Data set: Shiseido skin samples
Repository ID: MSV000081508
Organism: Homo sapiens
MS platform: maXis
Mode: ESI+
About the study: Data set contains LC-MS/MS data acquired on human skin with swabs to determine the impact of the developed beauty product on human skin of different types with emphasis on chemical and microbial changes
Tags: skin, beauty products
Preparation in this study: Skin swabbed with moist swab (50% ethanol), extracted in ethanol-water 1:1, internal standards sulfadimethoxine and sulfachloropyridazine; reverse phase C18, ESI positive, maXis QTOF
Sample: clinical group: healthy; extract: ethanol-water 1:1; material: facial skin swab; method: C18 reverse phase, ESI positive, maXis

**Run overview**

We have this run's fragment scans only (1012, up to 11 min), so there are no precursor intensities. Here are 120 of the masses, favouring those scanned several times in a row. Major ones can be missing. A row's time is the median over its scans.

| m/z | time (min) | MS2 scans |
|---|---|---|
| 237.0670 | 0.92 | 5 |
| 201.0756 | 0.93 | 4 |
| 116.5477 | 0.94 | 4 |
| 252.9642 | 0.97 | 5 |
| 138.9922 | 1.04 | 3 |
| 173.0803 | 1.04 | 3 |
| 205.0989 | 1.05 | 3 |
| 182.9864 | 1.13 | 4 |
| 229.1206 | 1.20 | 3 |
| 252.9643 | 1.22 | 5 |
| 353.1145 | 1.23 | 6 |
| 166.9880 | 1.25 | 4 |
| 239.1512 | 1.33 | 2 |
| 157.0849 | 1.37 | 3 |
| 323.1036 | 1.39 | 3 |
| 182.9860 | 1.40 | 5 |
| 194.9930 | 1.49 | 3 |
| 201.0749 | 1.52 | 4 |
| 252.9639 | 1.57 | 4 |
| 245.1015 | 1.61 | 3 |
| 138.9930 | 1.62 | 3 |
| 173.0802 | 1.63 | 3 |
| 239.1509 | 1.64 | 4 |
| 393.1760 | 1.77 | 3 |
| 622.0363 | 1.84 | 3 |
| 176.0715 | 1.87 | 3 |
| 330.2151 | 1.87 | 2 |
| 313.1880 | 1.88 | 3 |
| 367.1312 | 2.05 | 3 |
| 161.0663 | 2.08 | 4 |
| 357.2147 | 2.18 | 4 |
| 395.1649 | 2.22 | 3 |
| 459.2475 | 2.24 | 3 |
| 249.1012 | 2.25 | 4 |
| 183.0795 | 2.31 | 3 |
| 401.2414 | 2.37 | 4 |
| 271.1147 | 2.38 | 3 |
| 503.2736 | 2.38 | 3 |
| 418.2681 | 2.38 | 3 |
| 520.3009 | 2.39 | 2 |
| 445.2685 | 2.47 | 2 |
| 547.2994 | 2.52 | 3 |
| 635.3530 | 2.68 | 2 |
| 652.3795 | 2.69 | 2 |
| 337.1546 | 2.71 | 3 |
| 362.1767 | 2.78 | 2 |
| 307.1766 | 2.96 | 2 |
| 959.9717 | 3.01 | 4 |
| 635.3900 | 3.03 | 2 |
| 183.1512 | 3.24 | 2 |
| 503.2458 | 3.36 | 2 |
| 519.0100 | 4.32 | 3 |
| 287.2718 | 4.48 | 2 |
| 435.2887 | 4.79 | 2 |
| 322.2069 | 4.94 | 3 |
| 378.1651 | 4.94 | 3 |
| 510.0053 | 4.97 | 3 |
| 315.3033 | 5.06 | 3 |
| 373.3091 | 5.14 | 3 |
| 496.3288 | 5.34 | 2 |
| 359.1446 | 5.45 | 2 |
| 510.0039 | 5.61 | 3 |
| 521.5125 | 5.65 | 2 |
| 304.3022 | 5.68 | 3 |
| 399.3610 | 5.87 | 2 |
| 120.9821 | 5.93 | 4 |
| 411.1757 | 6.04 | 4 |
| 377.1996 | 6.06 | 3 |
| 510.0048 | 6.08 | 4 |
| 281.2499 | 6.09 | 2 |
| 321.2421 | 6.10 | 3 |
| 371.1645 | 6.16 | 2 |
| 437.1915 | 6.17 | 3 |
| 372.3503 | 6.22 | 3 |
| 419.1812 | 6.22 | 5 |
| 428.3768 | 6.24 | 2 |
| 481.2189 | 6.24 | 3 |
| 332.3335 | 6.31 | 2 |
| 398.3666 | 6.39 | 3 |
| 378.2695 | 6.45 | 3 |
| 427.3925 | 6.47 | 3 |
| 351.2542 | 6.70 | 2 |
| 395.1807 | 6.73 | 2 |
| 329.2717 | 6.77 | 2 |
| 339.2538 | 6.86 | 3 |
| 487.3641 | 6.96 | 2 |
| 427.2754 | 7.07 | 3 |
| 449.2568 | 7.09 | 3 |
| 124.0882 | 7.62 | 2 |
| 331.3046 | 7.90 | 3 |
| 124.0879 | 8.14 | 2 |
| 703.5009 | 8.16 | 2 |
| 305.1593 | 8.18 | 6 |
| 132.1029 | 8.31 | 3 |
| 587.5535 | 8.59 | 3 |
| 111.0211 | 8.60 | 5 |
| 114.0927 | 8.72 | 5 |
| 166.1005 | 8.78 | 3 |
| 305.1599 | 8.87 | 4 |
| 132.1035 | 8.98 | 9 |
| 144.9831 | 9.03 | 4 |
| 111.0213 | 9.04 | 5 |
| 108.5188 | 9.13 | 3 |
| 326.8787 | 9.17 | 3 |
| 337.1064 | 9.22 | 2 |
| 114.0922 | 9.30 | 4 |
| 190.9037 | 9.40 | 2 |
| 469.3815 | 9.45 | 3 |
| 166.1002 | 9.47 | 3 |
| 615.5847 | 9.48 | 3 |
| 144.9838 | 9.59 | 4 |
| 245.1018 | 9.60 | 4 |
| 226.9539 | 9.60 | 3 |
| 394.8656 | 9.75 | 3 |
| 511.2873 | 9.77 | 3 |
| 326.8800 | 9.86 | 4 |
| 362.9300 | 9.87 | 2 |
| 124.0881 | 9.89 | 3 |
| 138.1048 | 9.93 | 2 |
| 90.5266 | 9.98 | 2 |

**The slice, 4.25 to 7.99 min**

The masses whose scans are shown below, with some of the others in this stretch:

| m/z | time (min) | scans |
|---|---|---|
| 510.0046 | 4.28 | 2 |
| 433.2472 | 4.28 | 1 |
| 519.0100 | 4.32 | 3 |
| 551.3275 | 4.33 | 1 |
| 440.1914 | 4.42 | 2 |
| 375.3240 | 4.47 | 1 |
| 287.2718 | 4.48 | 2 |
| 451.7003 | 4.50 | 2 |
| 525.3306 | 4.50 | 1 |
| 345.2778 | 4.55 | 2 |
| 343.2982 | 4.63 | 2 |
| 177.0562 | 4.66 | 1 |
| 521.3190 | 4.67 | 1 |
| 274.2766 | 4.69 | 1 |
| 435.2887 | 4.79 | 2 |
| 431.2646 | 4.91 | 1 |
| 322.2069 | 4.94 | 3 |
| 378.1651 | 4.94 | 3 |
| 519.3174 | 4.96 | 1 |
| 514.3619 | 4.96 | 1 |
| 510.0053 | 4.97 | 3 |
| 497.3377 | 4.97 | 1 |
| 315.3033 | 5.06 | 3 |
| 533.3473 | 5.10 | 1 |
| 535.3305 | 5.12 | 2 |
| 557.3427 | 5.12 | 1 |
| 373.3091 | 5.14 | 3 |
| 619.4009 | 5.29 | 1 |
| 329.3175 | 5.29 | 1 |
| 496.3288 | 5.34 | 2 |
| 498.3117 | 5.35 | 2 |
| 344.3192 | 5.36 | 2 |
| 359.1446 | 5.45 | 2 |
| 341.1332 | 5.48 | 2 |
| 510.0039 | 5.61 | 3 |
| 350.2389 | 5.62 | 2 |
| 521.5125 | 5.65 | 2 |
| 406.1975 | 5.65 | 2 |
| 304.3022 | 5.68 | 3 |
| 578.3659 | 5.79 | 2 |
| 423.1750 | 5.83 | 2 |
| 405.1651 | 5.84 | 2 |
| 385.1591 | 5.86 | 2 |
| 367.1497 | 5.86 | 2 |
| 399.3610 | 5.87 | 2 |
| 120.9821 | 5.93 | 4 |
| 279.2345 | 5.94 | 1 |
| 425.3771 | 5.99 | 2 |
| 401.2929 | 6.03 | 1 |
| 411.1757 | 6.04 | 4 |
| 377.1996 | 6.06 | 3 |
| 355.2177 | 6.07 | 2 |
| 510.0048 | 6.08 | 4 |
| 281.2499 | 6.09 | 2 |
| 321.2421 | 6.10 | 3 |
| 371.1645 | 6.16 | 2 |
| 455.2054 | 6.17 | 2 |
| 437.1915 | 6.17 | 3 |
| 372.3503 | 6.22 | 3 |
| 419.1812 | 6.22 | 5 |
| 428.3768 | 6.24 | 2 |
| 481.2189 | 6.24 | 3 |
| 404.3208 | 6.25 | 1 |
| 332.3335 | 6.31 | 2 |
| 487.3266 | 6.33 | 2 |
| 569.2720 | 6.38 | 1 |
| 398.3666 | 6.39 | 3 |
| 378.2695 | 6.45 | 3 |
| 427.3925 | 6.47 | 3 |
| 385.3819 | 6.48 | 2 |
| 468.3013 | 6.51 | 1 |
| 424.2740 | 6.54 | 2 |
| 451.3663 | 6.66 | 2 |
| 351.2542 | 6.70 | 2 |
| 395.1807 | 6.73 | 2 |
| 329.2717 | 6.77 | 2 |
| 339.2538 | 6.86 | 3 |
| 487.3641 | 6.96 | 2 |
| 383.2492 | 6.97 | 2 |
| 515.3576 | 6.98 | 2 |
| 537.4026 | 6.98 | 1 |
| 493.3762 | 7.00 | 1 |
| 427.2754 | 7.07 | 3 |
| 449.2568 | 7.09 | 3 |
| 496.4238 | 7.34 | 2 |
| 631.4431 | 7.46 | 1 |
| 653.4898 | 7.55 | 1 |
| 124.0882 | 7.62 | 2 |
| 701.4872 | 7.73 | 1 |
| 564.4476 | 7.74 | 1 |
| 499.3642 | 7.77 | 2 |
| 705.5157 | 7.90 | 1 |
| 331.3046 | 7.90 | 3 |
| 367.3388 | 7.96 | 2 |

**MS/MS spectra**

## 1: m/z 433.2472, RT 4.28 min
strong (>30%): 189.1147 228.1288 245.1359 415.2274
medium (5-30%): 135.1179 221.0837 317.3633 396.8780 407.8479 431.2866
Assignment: Composition C21H37O9+; not identified further. A better scan would help confirm this. Some main peaks are unassigned, so the spectrum may be mixed.

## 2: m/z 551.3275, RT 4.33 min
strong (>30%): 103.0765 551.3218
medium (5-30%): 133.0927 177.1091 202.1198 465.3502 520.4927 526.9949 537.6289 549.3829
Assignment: Formula: undetermined. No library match.

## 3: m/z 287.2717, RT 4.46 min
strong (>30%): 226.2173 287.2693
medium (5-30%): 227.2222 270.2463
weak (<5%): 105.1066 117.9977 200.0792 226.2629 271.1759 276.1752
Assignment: Ion C16H35N2O2+, likely [M+H]+ of C16H34N2O2; structure open. A better scan would help confirm this.
Peak formulas, by exact mass: 226.2173: C14H28NO+ (C2H7NO lost); 287.2693: C16H35N2O2+ precursor
Structure candidates for C16H34N2O2 [M+H]+, most likely first: N-[2-(2-hydroxyethylamino)ethyl]dodecanamide, CCCCCCCCCCCC(=O)NCCNCCO, p=0.32; none of these, p=0.68

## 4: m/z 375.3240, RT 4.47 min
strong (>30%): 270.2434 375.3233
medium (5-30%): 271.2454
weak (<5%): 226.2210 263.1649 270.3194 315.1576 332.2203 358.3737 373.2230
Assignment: Ion C20H43N2O4+, likely [M+H]+ of C20H42N2O4; structure open. A better scan would help confirm this.
Peak formulas, by exact mass: 270.2434: C16H32NO2+ (C4H11NO2 lost); 375.3233: C20H43N2O4+ precursor
Structure candidates for C20H42N2O4 [M+H]+, most likely first: CCCCCCCCCCCC(=O)N(CCO)CCN(CCO)CCO, p=0.41; none of these, p=0.59

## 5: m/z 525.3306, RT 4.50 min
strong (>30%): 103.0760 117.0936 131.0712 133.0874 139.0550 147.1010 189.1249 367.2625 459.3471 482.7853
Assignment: Formula: undetermined. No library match.

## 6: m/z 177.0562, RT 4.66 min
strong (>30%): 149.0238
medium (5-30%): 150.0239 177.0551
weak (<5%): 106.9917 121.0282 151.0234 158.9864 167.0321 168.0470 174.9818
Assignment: Composition C10H9O3+; not identified further. A better scan would help confirm this.
Peak formulas, by exact mass: 121.0282: C7H5O2+ (C3H4O lost); 149.0238: C8H5O3+ (C2H4 lost); 177.0551: C10H9O3+ precursor
Structure candidates for C10H10O4 [M+H-H2O]+, most likely first: Monoethyl phthalate, CCOC(=O)c1ccccc1C(=O)O, p=0.32; none of these, p=0.68

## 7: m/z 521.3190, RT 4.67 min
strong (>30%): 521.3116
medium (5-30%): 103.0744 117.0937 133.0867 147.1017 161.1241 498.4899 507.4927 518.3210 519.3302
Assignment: Formula: undetermined. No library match.

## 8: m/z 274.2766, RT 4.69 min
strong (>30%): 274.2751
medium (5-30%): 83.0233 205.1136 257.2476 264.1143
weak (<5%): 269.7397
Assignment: Best ion formula, uncertain: C16H36NO2+.

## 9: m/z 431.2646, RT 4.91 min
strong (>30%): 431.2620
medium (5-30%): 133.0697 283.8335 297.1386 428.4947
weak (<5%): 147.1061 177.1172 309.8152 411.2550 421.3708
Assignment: Composition C20H40NaO8+; not identified further. This ion alone may not settle the call.

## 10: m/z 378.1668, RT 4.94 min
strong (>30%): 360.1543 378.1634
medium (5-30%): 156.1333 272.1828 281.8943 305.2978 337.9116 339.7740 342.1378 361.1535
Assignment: Best ion formula, uncertain: C21H26ClFNO2+. A better scan would help confirm this.

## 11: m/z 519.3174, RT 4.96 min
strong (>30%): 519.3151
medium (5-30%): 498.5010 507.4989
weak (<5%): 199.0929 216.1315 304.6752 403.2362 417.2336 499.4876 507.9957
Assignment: Best ion formula, uncertain: C24H48NaO10+. This ion alone may not settle the call.

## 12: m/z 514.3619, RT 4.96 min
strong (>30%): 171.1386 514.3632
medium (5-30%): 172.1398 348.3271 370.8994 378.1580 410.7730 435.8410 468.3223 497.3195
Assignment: Ion C24H52NO10+, likely [M+NH4]+ of C24H48O10; structure open. Class: Fatty Acyls. A better scan would help confirm this.
Peak formulas, by exact mass: 171.1386: C10H19O2+; 348.3271: C23H42NO+; 468.3223: C22H46NO9+ (C2H6O lost); 514.3632: C24H52NO10+ precursor
Structure candidates for C24H48O10 [M+NH4]+, most likely first: CCCCCCCC(=O)OCCOCCOCCOCCOCCOCCOCCOCCO, p=0.34; CCCCC(CC)C(=O)OCCOCCOCCOCCOCCOCCOCCOCCO, p=0.19; none of these, p=0.47

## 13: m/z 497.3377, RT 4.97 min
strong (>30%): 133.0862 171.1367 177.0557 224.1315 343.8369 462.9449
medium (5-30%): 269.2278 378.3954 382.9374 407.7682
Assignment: Best ion formula, uncertain: C24H49O10+. This ion alone may not settle the call. Some main peaks are unassigned, so the spectrum may be mixed.

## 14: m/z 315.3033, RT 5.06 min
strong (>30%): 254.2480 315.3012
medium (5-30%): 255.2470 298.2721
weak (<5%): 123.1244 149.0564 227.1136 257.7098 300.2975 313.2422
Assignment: Best ion formula, uncertain: C18H39N2O2+. A better scan would help confirm this.
Peak formulas, by exact mass: 254.2480: C16H32NO+ (C2H7NO lost); 298.2721: C18H36NO2+ (NH3 lost); 315.3012: C18H39N2O2+ precursor

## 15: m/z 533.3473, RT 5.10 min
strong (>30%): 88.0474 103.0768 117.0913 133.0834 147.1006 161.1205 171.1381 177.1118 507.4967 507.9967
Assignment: Formula: undetermined. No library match.

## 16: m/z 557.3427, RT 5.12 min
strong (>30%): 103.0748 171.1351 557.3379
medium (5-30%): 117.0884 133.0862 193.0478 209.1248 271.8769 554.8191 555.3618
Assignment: Formula: undetermined. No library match.

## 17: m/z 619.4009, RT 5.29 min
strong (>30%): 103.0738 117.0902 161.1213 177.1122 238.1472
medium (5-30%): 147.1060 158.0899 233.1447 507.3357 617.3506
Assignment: Formula: undetermined. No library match.

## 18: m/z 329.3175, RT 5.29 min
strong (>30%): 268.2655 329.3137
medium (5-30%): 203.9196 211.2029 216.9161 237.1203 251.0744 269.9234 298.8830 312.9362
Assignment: Composition C19H41N2O2+; not identified further. A better scan would help confirm this.

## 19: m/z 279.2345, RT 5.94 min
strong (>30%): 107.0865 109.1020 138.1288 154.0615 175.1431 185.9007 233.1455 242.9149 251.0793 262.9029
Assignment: Best ion formula, uncertain: C18H31O2+. A better scan would help confirm this.

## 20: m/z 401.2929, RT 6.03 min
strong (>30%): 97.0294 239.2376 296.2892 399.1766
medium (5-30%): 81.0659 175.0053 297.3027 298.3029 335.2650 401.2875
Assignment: Losses from the precursor: C6H10O5 to 239.2376. Formula: undetermined. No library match.

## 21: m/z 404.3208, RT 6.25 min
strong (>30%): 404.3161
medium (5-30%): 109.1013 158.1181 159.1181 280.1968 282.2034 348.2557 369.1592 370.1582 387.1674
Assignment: Best ion formula, uncertain: C25H42NO3+. A better scan would help confirm this.

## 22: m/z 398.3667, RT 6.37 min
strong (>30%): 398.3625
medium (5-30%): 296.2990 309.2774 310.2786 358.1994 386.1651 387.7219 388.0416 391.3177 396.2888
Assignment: Best ion formula, uncertain: C24H48NO3+. A better scan would help confirm this.

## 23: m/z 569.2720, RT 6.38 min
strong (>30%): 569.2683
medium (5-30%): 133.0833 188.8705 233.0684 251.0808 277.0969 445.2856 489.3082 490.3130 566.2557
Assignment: Formula: undetermined. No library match.

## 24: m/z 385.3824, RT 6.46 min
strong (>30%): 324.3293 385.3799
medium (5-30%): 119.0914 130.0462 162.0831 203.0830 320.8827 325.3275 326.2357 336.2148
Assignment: Ion C23H49N2O2+, likely [M+H]+ of C23H48N2O2; structure open. A better scan would help confirm this.
Peak formulas, by exact mass: 324.3293: C21H42NO+ (C2H7NO lost); 385.3799: C23H49N2O2+ precursor
Structure candidates for C23H48N2O2 [M+H]+, most likely first: N,N-dimethyl-3-(octadecanoylamino)propan-1-amine oxide, CCCCCCCCCCCCCCCCCC(=O)NCCC[N+](C)(C)[O-], p=0.31; none of these, p=0.69

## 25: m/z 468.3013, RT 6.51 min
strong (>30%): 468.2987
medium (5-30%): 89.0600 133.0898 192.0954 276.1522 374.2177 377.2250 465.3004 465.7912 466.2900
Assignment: Small ions: 89.0600 C4H9O2+. Possible markers: 89.0600 (polyethylene glycol unit). Formula: undetermined. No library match.

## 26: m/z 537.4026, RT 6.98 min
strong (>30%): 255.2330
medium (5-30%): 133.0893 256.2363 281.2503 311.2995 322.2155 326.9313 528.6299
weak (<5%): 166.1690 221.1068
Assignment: [M+H]+ of C28H56O9; a weak lead is CCCCCCCCCCCCCC(=O)OCCOCCOCCOCCOCCOCCOCCO or something close to it. A better scan would help confirm this.
Peak formulas, by exact mass: 255.2330: C16H31O2+; 281.2503: C18H33O2+

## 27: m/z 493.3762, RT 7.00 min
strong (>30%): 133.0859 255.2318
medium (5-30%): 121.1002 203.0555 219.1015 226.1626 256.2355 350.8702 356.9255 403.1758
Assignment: [M+H]+ of C26H52O8; a weak lead is CCCCCCCCCCCCCC(=O)OCCOCCOCCOCCOCCOCCO or something close to it. Class: Fatty Acyls. A better scan would help confirm this.
Peak formulas, by exact mass: 121.1002: C9H13+; 133.0859: C6H13O3+; 203.0555: C8H11O6+; 219.1015: C13H15O3+; 255.2318: C16H31O2+

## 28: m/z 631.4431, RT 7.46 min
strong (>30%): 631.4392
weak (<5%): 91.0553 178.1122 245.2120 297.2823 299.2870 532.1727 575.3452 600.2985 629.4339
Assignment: Best ion formula, uncertain: C32H64NaO10+. This ion alone may not settle the call.

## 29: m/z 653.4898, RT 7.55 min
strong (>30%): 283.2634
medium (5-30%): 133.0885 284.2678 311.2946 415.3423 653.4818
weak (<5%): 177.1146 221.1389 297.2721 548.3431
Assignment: [M+H]+ of C34H68O11; a weak lead is CCCCCCCCCCCCCCCC(=O)OCCOCCOCCOCCOCCOCCOCCOCCOCCO or something close to it.
Peak formulas, by exact mass: 221.1389: C10H21O5+; 283.2634: C18H35O2+; 311.2946: C20H39O2+; 415.3423: C24H47O5+; 653.4818: C34H69O11+ precursor

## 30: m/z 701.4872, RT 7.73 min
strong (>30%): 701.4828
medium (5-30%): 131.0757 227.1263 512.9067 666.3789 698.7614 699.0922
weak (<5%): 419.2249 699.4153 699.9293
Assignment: Best ion formula, uncertain: C36H70NaO11+. This ion alone may not settle the call.

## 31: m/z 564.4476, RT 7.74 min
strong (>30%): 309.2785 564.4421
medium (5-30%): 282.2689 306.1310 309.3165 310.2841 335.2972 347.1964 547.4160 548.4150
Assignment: Best ion formula, uncertain: C30H62NO8+.
Peak formulas, by exact mass: 309.2785: C20H37O2+; 309.3165: C21H41O+; 547.4160: C30H59O8+ (NH3 lost); 548.4150: C29H58NO8+ (CH4 lost); 564.4421: C30H62NO8+ precursor
Structure candidates for C30H58O8 [M+NH4]+, most likely first: CCCCCCCCC=CCCCCCCCC(=O)OCCOCCOCCOCCOCCOCCO, p=0.19; none of these, p=0.81

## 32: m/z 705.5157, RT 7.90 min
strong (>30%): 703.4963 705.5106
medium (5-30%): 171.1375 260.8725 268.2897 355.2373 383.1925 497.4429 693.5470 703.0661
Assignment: Best ion formula, uncertain: C36H74NaO11+. This ion alone may not settle the call.

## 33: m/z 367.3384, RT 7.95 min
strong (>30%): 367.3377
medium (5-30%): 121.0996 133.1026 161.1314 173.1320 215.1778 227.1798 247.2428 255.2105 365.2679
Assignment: Best ion formula, uncertain: C27H43+.
Peak formulas, by exact mass: 121.0996: C9H13+; 133.1026: C10H13+; 161.1314: C12H17+; 173.1320: C13H17+ (C14H26 lost); 215.1778: C16H23+ (C11H20 lost); 227.1798: C17H23+ (C10H20 lost); 247.2428: C18H31+ (C9H12 lost); 255.2105: C19H27+ (C8H16 lost); 367.3377: C27H43+ precursor

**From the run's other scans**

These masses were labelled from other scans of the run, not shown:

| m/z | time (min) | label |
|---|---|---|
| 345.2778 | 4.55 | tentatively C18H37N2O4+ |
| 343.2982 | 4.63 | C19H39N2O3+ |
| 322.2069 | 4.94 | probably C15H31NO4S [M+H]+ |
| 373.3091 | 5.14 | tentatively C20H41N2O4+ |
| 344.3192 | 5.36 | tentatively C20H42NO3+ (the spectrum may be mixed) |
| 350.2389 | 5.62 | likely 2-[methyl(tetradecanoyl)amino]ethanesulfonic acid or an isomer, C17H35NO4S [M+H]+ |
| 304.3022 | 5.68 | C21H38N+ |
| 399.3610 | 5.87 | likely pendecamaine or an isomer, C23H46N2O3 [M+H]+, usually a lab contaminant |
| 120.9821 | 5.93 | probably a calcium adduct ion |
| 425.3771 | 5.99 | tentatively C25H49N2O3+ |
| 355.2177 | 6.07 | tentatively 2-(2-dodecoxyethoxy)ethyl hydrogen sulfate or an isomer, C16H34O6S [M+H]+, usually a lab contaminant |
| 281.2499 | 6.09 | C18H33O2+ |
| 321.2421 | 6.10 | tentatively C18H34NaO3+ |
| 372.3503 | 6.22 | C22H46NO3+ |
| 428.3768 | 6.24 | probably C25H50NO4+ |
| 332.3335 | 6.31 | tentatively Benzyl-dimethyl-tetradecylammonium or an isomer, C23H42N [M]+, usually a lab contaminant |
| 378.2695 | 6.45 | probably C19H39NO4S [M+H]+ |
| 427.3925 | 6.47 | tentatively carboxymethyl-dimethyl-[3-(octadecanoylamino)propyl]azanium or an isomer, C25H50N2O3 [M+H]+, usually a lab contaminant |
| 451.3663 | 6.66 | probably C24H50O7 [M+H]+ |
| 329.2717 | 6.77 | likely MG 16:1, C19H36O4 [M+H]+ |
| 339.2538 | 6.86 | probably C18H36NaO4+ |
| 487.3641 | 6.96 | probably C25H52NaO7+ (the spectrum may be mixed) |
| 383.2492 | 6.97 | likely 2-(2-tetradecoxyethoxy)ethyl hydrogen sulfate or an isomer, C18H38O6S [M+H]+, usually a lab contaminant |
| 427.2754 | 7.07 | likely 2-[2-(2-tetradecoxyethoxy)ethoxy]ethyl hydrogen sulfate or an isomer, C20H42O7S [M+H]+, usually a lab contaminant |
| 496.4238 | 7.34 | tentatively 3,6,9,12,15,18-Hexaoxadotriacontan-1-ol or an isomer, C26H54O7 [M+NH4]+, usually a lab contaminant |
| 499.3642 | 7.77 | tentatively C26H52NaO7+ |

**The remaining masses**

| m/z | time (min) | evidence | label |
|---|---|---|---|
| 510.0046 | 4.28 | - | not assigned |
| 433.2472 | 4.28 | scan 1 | probably C21H37O9+ (the spectrum may be mixed) |
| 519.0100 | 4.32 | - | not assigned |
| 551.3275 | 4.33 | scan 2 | not assigned |
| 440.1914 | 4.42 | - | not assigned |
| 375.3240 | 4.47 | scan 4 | probably C20H42N2O4 [M+H]+ |
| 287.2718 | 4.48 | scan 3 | probably C16H34N2O2 [M+H]+ |
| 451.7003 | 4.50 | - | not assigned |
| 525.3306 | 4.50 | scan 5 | not assigned |
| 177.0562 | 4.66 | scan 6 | probably C10H9O3+ |
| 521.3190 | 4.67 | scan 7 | not assigned |
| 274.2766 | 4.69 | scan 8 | tentatively C16H36NO2+ |
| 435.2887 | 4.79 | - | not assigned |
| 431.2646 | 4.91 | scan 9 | probably C20H40NaO8+ |
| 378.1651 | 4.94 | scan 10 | tentatively C21H26ClFNO2+ |
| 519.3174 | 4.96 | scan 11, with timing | probably [M+Na]+ of the molecule that gives 514.3619 (C24H48O10) |
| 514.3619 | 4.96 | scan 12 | probably C24H48O10 [M+NH4]+ |
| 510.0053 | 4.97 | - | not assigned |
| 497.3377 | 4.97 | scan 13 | tentatively C24H49O10+ (the spectrum may be mixed) |
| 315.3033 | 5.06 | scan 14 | tentatively C18H39N2O2+ |
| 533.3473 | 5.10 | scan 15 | not assigned |
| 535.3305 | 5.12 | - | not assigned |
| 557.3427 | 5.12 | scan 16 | not assigned |
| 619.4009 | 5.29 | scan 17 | not assigned |
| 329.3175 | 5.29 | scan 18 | probably C19H41N2O2+ |
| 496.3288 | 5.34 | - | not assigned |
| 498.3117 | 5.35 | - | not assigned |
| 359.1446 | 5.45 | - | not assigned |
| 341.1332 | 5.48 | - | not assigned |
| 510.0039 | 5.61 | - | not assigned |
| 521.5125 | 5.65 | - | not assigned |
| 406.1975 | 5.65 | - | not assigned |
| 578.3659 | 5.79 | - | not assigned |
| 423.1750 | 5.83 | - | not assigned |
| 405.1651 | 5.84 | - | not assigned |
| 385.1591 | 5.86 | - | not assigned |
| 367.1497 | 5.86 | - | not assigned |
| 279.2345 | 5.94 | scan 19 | tentatively C18H31O2+ |
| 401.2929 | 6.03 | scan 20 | not assigned |
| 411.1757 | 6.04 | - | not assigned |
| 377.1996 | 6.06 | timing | probably [M+Na]+ of the molecule that gives 355.2177 (tentatively 2-(2-dodecoxyethoxy)ethyl hydrogen sulfate or an isomer), usually a lab contaminant |
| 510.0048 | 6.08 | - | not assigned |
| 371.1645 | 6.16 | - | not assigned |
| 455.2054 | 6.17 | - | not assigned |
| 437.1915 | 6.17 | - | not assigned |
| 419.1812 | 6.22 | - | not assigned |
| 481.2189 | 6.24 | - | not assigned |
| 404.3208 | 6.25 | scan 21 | tentatively C25H42NO3+ |
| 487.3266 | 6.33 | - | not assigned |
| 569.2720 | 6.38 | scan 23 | not assigned |
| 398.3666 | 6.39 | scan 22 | tentatively C24H48NO3+ |
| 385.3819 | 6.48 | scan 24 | probably C23H48N2O2 [M+H]+ |
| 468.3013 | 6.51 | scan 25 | not assigned |
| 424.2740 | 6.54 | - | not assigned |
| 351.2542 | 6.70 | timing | probably [M+Na]+ of the molecule that gives 329.2717 (likely MG 16:1) |
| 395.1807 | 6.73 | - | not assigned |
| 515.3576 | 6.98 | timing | probably [M+Na]+ of the molecule that gives 493.3762 (tentatively CCCCCCCCCCCCCC(=O)OCCOCCOCCOCCOCCOCCO or an isomer), usually a lab contaminant |
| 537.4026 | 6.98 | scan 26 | tentatively CCCCCCCCCCCCCC(=O)OCCOCCOCCOCCOCCOCCOCCO or an isomer, C28H56O9 [M+H]+, usually a lab contaminant |
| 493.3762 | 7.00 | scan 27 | tentatively CCCCCCCCCCCCCC(=O)OCCOCCOCCOCCOCCOCCO or an isomer, C26H52O8 [M+H]+, usually a lab contaminant |
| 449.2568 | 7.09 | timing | probably [M+Na]+ of the molecule that gives 427.2754 (C20H42O7S), usually a lab contaminant |
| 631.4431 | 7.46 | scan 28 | tentatively C32H64NaO10+ |
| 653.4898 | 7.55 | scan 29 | tentatively CCCCCCCCCCCCCCCC(=O)OCCOCCOCCOCCOCCOCCOCCOCCOCCO or an isomer, C34H68O11 [M+H]+, usually a lab contaminant |
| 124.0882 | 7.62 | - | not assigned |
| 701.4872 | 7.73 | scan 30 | tentatively C36H70NaO11+ |
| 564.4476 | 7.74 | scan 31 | tentatively C30H62NO8+ |
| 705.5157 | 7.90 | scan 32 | tentatively C36H74NaO11+ |
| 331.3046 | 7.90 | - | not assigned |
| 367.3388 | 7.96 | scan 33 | tentatively C27H43+ |

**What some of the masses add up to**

- At 4.96 min, 2 masses probably come from one molecule, C24H48O10: 514.3619 [M+NH4]+ and 519.3174 [M+Na]+.
- At 6.07 min, 2 masses probably come from one molecule, tentatively 2-(2-dodecoxyethoxy)ethyl hydrogen sulfate or an isomer (C16H34O6S), usually a lab contaminant: 355.2177 [M+H]+ and 377.1996 [M+Na]+.
- At 6.77 min, 2 masses probably come from one molecule, likely MG 16:1 (C19H36O4): 329.2717 [M+H]+ and 351.2542 [M+Na]+.
- At 7.00 min, 2 masses probably come from one molecule, tentatively CCCCCCCCCCCCCC(=O)OCCOCCOCCOCCOCCOCCO or an isomer (C26H52O8), usually a lab contaminant: 493.3762 [M+H]+ and 515.3576 [M+Na]+.
- At 7.07 min, 2 masses probably come from one molecule, likely 2-[2-(2-tetradecoxyethoxy)ethoxy]ethyl hydrogen sulfate or an isomer (C20H42O7S), usually a lab contaminant: 427.2754 [M+H]+ and 449.2568 [M+Na]+.